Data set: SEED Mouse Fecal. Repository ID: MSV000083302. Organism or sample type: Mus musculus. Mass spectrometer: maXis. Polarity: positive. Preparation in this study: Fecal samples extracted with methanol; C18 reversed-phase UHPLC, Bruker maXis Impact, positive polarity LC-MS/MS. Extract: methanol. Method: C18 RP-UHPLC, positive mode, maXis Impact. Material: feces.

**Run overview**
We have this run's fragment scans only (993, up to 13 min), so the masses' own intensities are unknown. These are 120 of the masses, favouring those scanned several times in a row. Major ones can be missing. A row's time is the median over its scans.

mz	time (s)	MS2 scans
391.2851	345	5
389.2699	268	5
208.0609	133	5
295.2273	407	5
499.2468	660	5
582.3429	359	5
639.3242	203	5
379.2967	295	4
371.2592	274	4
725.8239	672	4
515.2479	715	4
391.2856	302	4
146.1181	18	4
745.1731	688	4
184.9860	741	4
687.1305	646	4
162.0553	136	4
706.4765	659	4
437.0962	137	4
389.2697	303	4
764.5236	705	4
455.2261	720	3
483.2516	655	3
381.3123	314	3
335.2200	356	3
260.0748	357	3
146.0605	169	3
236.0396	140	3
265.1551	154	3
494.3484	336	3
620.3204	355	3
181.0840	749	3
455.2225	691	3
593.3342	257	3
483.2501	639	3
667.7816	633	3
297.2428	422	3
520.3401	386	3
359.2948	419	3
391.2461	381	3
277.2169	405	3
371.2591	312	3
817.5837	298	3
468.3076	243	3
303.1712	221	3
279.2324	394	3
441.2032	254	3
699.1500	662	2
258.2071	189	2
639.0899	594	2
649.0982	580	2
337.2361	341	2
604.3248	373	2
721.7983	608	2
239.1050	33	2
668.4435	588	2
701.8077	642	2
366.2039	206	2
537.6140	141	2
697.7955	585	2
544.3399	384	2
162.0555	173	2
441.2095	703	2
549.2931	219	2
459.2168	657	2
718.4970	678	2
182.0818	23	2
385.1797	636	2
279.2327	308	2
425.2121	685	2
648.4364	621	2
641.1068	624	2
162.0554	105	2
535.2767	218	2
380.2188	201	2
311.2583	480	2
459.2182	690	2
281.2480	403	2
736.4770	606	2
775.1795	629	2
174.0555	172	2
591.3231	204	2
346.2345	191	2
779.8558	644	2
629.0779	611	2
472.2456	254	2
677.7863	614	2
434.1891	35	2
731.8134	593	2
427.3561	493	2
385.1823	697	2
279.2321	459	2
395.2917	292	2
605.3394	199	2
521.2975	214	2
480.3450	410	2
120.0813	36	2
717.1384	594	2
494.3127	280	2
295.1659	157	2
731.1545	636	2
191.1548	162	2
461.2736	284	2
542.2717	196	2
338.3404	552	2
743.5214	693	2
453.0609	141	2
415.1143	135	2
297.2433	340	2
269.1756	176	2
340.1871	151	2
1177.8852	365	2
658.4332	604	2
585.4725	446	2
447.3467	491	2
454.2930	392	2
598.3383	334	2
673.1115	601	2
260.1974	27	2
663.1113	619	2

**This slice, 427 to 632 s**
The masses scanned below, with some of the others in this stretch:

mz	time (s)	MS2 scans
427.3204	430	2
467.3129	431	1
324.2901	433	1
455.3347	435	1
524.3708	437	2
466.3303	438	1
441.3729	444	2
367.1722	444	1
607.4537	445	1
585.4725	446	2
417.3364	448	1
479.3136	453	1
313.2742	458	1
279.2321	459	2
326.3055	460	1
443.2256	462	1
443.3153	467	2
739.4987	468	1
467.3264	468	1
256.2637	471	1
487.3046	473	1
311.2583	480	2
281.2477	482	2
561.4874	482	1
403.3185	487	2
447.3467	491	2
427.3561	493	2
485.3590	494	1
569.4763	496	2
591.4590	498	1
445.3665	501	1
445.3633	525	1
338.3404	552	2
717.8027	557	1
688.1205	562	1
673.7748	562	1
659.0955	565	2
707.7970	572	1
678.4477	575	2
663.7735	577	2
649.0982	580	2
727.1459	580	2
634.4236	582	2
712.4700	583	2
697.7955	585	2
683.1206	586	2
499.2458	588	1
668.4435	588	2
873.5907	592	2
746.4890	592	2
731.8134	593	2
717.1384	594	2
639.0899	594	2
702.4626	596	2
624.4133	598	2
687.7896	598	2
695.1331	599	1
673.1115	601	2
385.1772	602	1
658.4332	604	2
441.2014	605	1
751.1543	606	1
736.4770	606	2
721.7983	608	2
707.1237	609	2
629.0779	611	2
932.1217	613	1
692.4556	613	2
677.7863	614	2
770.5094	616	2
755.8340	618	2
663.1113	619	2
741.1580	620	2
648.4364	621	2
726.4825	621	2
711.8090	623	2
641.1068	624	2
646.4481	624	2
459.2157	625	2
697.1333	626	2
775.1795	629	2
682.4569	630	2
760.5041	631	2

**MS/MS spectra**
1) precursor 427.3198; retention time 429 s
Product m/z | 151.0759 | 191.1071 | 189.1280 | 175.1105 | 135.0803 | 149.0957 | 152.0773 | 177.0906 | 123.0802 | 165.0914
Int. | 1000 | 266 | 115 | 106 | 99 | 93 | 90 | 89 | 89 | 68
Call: Best ion formula, uncertain: C28H43O3+. This scan alone may not settle the call.
Fragment ions: 123.0802 = C8H11O+ | 135.0803 = C9H11O+ | 151.0759 = C9H11O2+ | 165.0914 = C10H13O2+ | 177.0906 = C11H13O2+ | 189.1280 = C13H17O+ | 191.1071 = C12H15O2+

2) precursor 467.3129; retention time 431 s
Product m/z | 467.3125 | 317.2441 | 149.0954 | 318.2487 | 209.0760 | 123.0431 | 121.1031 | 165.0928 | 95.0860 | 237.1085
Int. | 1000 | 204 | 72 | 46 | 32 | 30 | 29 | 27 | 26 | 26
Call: Best ion formula, uncertain: C28H44NaO4+. Another ion of the same compound would help confirm this.

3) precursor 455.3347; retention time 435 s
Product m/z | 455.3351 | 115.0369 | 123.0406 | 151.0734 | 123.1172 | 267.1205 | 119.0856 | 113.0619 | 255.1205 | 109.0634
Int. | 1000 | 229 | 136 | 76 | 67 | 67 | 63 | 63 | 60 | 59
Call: Best ion formula, uncertain: C24H48NaO6+. This scan alone may not settle the call.

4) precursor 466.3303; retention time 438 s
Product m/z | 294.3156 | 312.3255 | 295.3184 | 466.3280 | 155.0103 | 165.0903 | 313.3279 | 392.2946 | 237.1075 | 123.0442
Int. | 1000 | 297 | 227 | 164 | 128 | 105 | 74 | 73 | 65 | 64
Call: Likely formula C23H48NO6P ([M+H]+, ion C23H49NO6P+). Class: Glycerophospholipids.
Fragment ions: 123.0442 = C7H7O2+ | 155.0103 = C3H8O5P+ | 294.3156 = C20H40N+ | 312.3255 = C20H42NO+ | 392.2946 = C20H43NO4P+ | 466.3280 = C23H49NO6P+ precursor
Ranked candidates for C23H48NO6P [M+H]+: CCCCCCCCC=CCCCCCCCCNCCOP(=O)(O)OCC(O)CO (in silico): 9% | something else: 91%

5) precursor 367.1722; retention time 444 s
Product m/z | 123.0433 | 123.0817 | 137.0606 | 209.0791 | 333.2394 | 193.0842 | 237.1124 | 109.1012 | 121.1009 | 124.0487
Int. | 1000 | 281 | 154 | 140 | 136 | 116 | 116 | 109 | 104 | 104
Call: Fragments with one fitting formula: 123.0817 C8H11O+, 121.1009 C9H13+, 109.1012 C8H13+. No confident formula. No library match.

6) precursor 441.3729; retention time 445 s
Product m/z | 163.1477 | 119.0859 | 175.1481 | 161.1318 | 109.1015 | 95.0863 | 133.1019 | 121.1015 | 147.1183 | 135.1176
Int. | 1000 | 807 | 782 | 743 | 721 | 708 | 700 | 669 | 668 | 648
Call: The ion is C30H49O2+.
Fragment ions: 95.0863 = C7H11+ | 109.1015 = C8H13+ | 119.0859 = C9H11+ | 121.1015 = C9H13+ | 133.1019 = C10H13+ | 135.1176 = C10H15+ | 147.1183 = C11H15+ | 175.1481 = C13H19+

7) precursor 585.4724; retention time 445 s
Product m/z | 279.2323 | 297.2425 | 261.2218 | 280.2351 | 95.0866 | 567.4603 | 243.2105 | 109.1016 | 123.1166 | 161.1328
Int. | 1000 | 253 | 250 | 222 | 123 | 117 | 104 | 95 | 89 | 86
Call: Best ion formula, uncertain: C34H65O7+.
Fragment ions: 95.0866 = C7H11+ | 109.1016 = C8H13+ | 123.1166 = C9H15+ | 161.1328 = C12H17+ | 243.2105 = C18H27+ | 261.2218 = C18H29O+ | 279.2323 = C18H31O2+ | 297.2425 = C18H33O3+

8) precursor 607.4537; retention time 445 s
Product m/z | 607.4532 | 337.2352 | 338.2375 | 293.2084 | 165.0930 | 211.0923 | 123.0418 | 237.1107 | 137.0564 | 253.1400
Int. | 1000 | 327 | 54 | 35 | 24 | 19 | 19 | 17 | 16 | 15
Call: Best ion formula, uncertain: C34H64NaO7+. This scan alone may not settle the call.
Fragment ions: 123.0418 = C5H8NaO2+ | 237.1107 = C11H18NaO4+ | 293.2084 = C16H30NaO3+ | 337.2352 = C18H34NaO4+ | 607.4532 = C34H64NaO7+ precursor

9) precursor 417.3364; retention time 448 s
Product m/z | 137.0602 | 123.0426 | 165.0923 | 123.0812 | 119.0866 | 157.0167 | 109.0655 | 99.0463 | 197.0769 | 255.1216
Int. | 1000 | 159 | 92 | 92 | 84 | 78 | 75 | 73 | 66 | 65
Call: The ion is C27H45O3+.
Fragment ions: 109.0655 = C7H9O+ | 119.0866 = C9H11+ | 123.0812 = C8H11O+ | 137.0602 = C8H9O2+ | 165.0923 = C10H13O2+

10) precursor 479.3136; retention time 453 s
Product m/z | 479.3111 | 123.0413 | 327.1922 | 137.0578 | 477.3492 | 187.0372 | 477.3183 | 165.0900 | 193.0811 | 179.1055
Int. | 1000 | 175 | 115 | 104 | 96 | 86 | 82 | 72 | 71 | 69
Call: No confident formula. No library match.

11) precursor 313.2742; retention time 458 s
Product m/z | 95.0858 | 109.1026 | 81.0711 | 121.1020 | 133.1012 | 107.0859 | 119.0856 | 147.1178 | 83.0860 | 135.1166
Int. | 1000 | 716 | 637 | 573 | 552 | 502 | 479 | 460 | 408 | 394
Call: Likely formula C19H36O3 ([M+H]+, ion C19H37O3+).
Fragment ions: 81.0711 = C6H9+ | 83.0860 = C6H11+ | 95.0858 = C7H11+ | 107.0859 = C8H11+ | 109.1026 = C8H13+ | 119.0856 = C9H11+ | 121.1020 = C9H13+ | 133.1012 = C10H13+ | 135.1166 = C10H15+ | 147.1178 = C11H15+

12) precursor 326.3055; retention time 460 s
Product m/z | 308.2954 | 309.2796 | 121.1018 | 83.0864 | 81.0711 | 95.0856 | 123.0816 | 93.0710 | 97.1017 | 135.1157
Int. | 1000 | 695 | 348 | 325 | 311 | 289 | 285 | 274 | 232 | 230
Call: The ion is C20H40NO2+.
Fragment ions: 81.0711 = C6H9+ | 83.0864 = C6H11+ | 93.0710 = C7H9+ | 95.0856 = C7H11+ | 97.1017 = C7H13+ | 121.1018 = C9H13+ | 123.0816 = C8H11O+ | 308.2954 = C20H38NO+ | 309.2796 = C20H37O2+

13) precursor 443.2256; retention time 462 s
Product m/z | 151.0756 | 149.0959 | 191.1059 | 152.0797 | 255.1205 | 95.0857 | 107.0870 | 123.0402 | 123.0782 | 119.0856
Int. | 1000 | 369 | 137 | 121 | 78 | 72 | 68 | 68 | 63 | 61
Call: Fragments with one fitting formula: 119.0856 C9H11+, 95.0857 C7H11+. No confident formula. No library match.

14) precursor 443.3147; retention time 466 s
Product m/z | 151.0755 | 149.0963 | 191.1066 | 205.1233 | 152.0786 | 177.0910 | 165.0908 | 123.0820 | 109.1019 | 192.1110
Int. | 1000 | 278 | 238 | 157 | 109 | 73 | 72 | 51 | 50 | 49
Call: [M+H]+ of C28H42O4; a weak lead is CC(=CCCC1(C)CCc2c(C)c(O)cc(C)c2O1)CCC=C(C)CCCC(C)C(=O)O or something close to it. Class: Prenol lipids.
Fragment ions: 109.1019 = C8H13+ | 149.0963 = C10H13O+ | 151.0755 = C9H11O2+ | 165.0908 = C10H13O2+ | 177.0910 = C11H13O2+ | 191.1066 = C12H15O2+ | 205.1233 = C13H17O2+
Ranked candidates for C28H42O4 [M+H]+: CC(=CCCC1(C)CCc2c(C)c(O)cc(C)c2O1)CCC=C(C)CCCC(C)C(=O)O: 8% | COc1cc(C)c2c(c1)CCC(C)(CCC=C(C)CCC=C(C)CCCC(C)C(=O)O)O2: 8% | CC(=CCCC1(C)CCc2cc(O)c(C)c(C)c2O1)CCC=C(C)CCCC(C)C(=O)O (in silico): 7% | COC(=O)C(C)CCCC(C)=CCCC(C)=CCCC1(C)CCc2cc(O)cc(C)c2O1: 4% | something else: 73%

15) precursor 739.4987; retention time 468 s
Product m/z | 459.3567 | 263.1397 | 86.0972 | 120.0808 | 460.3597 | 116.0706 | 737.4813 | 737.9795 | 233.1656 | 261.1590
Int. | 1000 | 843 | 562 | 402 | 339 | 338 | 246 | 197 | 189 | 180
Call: Likely formula C42H66N4O7 ([M+H]+, ion C42H67N4O7+). Class: Carboxylic acids and derivatives. This scan alone may not settle the call.
Fragment ions: 86.0972 = C5H12N+ | 116.0706 = C5H10NO2+ | 120.0808 = C8H10N+ | 233.1656 = C14H21N2O+ | 263.1397 = C14H19N2O3+ | 459.3567 = C23H47N4O5+

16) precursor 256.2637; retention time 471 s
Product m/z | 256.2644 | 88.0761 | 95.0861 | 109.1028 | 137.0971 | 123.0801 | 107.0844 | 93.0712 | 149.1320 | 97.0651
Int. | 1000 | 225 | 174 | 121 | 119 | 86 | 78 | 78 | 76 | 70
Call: Likely formula C16H33NO ([M+H]+, ion C16H34NO+).

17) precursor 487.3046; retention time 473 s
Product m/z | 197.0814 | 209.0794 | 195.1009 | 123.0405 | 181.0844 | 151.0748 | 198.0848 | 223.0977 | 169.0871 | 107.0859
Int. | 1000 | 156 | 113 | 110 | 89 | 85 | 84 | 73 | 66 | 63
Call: Best ion formula, uncertain: C29H43O6+. This scan alone may not settle the call.
Fragment ions: 107.0859 = C8H11+ | 169.0871 = C9H13O3+ | 197.0814 = C10H13O4+ | 223.0977 = C12H15O4+

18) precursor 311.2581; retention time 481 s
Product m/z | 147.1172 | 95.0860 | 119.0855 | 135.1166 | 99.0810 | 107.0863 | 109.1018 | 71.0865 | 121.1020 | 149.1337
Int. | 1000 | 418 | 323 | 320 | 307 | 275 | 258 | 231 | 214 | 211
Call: A weak lead: FA 18:2;O methyl ester, C19H34O3, [M+H]+.
Fragment ions: 71.0865 = C5H11+ | 95.0860 = C7H11+ | 99.0810 = C6H11O+ | 107.0863 = C8H11+ | 109.1018 = C8H13+ | 119.0855 = C9H11+ | 121.1020 = C9H13+ | 135.1166 = C10H15+ | 147.1172 = C11H15+ | 149.1337 = C11H17+

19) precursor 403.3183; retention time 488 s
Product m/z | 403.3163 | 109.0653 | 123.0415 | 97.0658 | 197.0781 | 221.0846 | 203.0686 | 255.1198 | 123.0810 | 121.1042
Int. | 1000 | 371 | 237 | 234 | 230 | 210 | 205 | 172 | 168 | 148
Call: Fragments with one fitting formula: 97.0658 C6H9O+. No confident formula. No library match.

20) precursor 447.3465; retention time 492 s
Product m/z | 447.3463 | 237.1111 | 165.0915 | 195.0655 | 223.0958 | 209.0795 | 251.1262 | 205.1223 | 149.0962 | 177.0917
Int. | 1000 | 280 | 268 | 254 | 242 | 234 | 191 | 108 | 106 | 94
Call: Best ion formula, uncertain: C26H48NaO4+. This scan alone may not settle the call.
Fragment ions: 149.0962 = C10H13O+ | 165.0915 = C10H13O2+ | 177.0917 = C11H13O2+ | 205.1223 = C13H17O2+ | 209.0795 = C9H14NaO4+ | 223.0958 = C10H16NaO4+ | 237.1111 = C11H18NaO4+ | 251.1262 = C12H20NaO4+ | 447.3463 = C26H48NaO4+ precursor
Ranked candidates for C26H48O4 [M+Na]+: DINCH, CC(C)CCCCCCOC(=O)C1CCCCC1C(=O)OCCCCCCC(C)C: 17% | something else: 83%

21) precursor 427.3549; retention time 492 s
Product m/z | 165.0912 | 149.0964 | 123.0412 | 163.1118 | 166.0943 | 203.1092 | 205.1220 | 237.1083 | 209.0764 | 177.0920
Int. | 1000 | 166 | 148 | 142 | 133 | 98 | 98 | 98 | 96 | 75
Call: The ion is C29H47O2+. This scan alone may not settle the call.
Fragment ions: 149.0964 = C10H13O+ | 163.1118 = C11H15O+ | 165.0912 = C10H13O2+ | 177.0920 = C11H13O2+ | 205.1220 = C13H17O2+
Ranked candidates for C29H46O2 [M+H]+: CC(C)=CCCC(C)=CCCC(C)CCCC1(C)CCc2c(C)c(O)c(C)c(C)c2O1: 9% | Cc1c(C)c2c(c(C)c1O)CCC(C)(CCCC(C)CC=CC(C)C=CCC(C)C)O2: 3% | something else: 88%

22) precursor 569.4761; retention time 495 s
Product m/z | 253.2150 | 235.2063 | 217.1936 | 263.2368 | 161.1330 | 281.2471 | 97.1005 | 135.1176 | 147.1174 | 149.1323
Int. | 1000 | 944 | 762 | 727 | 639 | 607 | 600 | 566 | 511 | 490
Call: Fragments with one fitting formula: 161.1330 C12H17+, 149.1323 C11H17+, 147.1174 C11H15+, 135.1176 C10H15+. No confident formula. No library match.

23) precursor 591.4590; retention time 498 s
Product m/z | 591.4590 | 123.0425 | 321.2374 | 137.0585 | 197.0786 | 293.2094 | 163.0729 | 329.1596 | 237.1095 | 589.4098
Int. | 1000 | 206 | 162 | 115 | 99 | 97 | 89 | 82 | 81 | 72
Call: Best ion formula, uncertain: C34H64NaO6+. This scan alone may not settle the call.
Fragment ions: 123.0425 = C5H8NaO2+ | 137.0585 = C6H10NaO2+ | 163.0729 = C8H12NaO2+ | 197.0786 = C8H14NaO4+ | 237.1095 = C11H18NaO4+ | 293.2094 = C16H30NaO3+ | 591.4590 = C34H64NaO6+ precursor
Ranked candidates for C34H64O6 [M+Na]+: 4,7-di(nonanoyloxy)heptyl nonanoate, CCCCCCCCC(=O)OCCCC(CCCOC(=O)CCCCCCCC)OC(=O)CCCCCCCC: 10% | something else: 90%

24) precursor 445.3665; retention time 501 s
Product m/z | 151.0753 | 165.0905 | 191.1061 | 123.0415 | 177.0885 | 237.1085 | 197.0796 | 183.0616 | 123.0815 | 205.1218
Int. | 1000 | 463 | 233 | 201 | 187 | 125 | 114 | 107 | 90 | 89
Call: Best ion formula, uncertain: C29H49O3+. This scan alone may not settle the call.

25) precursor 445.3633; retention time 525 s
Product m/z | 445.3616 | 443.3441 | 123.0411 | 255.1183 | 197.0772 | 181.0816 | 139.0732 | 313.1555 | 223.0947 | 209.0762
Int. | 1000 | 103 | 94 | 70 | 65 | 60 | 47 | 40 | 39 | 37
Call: No confident formula. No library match.

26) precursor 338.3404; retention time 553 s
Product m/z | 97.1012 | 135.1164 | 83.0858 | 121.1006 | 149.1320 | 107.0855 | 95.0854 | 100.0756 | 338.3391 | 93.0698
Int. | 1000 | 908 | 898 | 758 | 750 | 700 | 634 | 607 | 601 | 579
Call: Lipid FA 22:1 amide (C22H43NO, [M+H]+), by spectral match.
Fragment ions: 83.0858 = C6H11+ | 93.0698 = C7H9+ | 95.0854 = C7H11+ | 97.1012 = C7H13+ | 100.0756 = C5H10NO+ | 107.0855 = C8H11+ | 135.1164 = C10H15+ | 338.3391 = C22H44NO+ precursor

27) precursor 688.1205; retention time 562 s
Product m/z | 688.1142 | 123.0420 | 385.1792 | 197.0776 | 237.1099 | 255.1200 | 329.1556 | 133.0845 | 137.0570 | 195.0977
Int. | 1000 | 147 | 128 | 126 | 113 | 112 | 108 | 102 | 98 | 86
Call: No confident formula. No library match.

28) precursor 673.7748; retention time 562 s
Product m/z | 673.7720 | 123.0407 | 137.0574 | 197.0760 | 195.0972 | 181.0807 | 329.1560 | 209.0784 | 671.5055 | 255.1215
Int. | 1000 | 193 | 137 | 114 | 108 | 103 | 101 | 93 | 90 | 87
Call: No confident formula. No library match.

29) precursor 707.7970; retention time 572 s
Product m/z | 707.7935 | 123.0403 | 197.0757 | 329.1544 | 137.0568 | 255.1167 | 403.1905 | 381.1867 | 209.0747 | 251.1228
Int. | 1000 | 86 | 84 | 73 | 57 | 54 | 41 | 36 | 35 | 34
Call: No confident formula. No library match.

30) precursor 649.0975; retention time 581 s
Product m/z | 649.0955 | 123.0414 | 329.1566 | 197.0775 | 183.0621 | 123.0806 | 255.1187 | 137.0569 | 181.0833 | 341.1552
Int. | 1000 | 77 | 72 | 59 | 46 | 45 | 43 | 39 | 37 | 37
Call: Ranked ion formulas (unconfirmed): C18H25N4O22+ 0.09. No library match.

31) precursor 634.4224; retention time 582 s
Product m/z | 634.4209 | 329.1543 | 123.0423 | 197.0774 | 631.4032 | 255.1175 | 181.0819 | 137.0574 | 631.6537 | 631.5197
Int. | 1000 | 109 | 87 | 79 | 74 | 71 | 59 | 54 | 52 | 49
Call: No confident formula. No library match.

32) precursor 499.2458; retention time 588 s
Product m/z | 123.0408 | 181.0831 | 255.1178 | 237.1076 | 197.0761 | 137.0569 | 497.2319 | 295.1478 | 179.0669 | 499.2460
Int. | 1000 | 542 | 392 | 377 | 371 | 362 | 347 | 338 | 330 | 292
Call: No confident formula. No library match.

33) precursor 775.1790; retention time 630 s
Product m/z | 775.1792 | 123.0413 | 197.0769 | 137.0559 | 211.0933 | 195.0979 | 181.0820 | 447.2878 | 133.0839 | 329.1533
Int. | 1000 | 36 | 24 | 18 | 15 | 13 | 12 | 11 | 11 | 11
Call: No confident formula. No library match.

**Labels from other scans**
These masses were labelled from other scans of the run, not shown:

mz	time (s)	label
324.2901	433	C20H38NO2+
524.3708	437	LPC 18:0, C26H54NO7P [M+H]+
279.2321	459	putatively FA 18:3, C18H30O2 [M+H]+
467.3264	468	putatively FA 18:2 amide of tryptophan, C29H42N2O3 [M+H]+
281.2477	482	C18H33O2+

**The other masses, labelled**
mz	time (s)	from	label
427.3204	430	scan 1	tentatively C28H43O3+
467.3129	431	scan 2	tentatively C28H44NaO4+
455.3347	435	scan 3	tentatively C24H48NaO6+
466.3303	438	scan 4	probably C23H48NO6P [M+H]+
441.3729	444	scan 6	C30H49O2+
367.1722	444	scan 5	unknown
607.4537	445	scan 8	tentatively C34H64NaO7+
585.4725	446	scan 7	tentatively C34H65O7+
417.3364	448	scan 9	C27H45O3+
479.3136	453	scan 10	unknown
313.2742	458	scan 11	probably C19H36O3 [M+H]+
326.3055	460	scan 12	C20H40NO2+
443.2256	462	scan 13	unknown
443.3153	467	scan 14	tentatively CC(=CCCC1(C)CCc2c(C)c(O)cc(C)c2O1)CCC=C(C)CCCC(C)C(=O)O or an isomer, C28H42O4 [M+H]+
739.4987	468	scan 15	probably C42H66N4O7 [M+H]+
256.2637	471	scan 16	probably C16H33NO [M+H]+
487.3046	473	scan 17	tentatively C29H43O6+
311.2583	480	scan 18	tentatively FA 18:2;O methyl ester, C19H34O3 [M+H]+
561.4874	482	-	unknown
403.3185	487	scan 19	unknown
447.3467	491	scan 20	tentatively C26H48NaO4+
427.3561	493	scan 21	probably C29H47O2+
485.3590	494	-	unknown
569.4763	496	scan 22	unknown
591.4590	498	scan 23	tentatively C34H64NaO6+
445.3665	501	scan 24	tentatively C29H49O3+
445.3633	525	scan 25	unknown
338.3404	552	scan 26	putatively FA 22:1 amide, C22H43NO [M+H]+, usually a lab contaminant
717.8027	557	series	likely a PEG-type polymer or detergent, in a series with steps of C2H4O
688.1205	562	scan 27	unknown
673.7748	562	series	likely a PEG-type polymer or detergent, in a series with steps of C2H4O
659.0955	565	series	likely a PEG-type polymer or detergent, in a series with steps of C2H4O
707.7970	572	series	likely a PEG-type polymer or detergent, in a series with steps of C2H4O
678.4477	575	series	likely a PEG-type polymer or detergent, in a series with steps of C2H4O
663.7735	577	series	likely a PEG-type polymer or detergent, in a series with steps of C2H4O
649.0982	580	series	likely a PEG-type polymer or detergent, in a series with steps of C2H4O
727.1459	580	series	likely a PEG-type polymer or detergent, in a series with steps of C2H4O
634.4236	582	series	likely a PEG-type polymer or detergent, in a series with steps of C2H4O
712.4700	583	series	likely a PEG-type polymer or detergent, in a series with steps of C2H4O
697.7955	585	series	likely a PEG-type polymer or detergent, in a series with steps of C2H4O
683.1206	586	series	likely a PEG-type polymer or detergent, in a series with steps of C2H4O
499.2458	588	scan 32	unknown
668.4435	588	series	likely a PEG-type polymer or detergent, in a series with steps of C2H4O
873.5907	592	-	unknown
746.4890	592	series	likely a PEG-type polymer or detergent, in a series with steps of C2H4O
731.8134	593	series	likely a PEG-type polymer or detergent, in a series with steps of C2H4O
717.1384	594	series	likely a PEG-type polymer or detergent, in a series with steps of C2H4O
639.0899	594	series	likely a PEG-type polymer or detergent, in a series with steps of C2H4O
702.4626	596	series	likely a PEG-type polymer or detergent, in a series with steps of C2H4O
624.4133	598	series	likely a PEG-type polymer or detergent, in a series with steps of C2H4O
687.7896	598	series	likely a PEG-type polymer or detergent, in a series with steps of C2H4O
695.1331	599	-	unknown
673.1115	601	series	likely a PEG-type polymer or detergent, in a series with steps of C2H4O
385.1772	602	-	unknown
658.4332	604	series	likely a PEG-type polymer or detergent, in a series with steps of C2H4O
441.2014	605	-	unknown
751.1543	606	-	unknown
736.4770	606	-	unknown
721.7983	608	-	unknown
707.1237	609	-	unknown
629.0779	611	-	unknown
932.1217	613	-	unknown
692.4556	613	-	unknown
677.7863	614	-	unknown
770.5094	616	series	likely a PEG-type polymer or detergent, in a series with steps of C2H4O
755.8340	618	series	likely a PEG-type polymer or detergent, in a series with steps of C2H4O
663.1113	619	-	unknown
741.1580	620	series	likely a PEG-type polymer or detergent, in a series with steps of C2H4O
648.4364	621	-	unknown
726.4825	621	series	likely a PEG-type polymer or detergent, in a series with steps of C2H4O
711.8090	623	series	likely a PEG-type polymer or detergent, in a series with steps of C2H4O
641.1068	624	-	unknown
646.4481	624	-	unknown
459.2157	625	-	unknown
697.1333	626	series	likely a PEG-type polymer or detergent, in a series with steps of C2H4O
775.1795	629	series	likely a PEG-type polymer or detergent, in a series with steps of C2H4O
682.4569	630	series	likely a PEG-type polymer or detergent, in a series with steps of C2H4O
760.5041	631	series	likely a PEG-type polymer or detergent, in a series with steps of C2H4O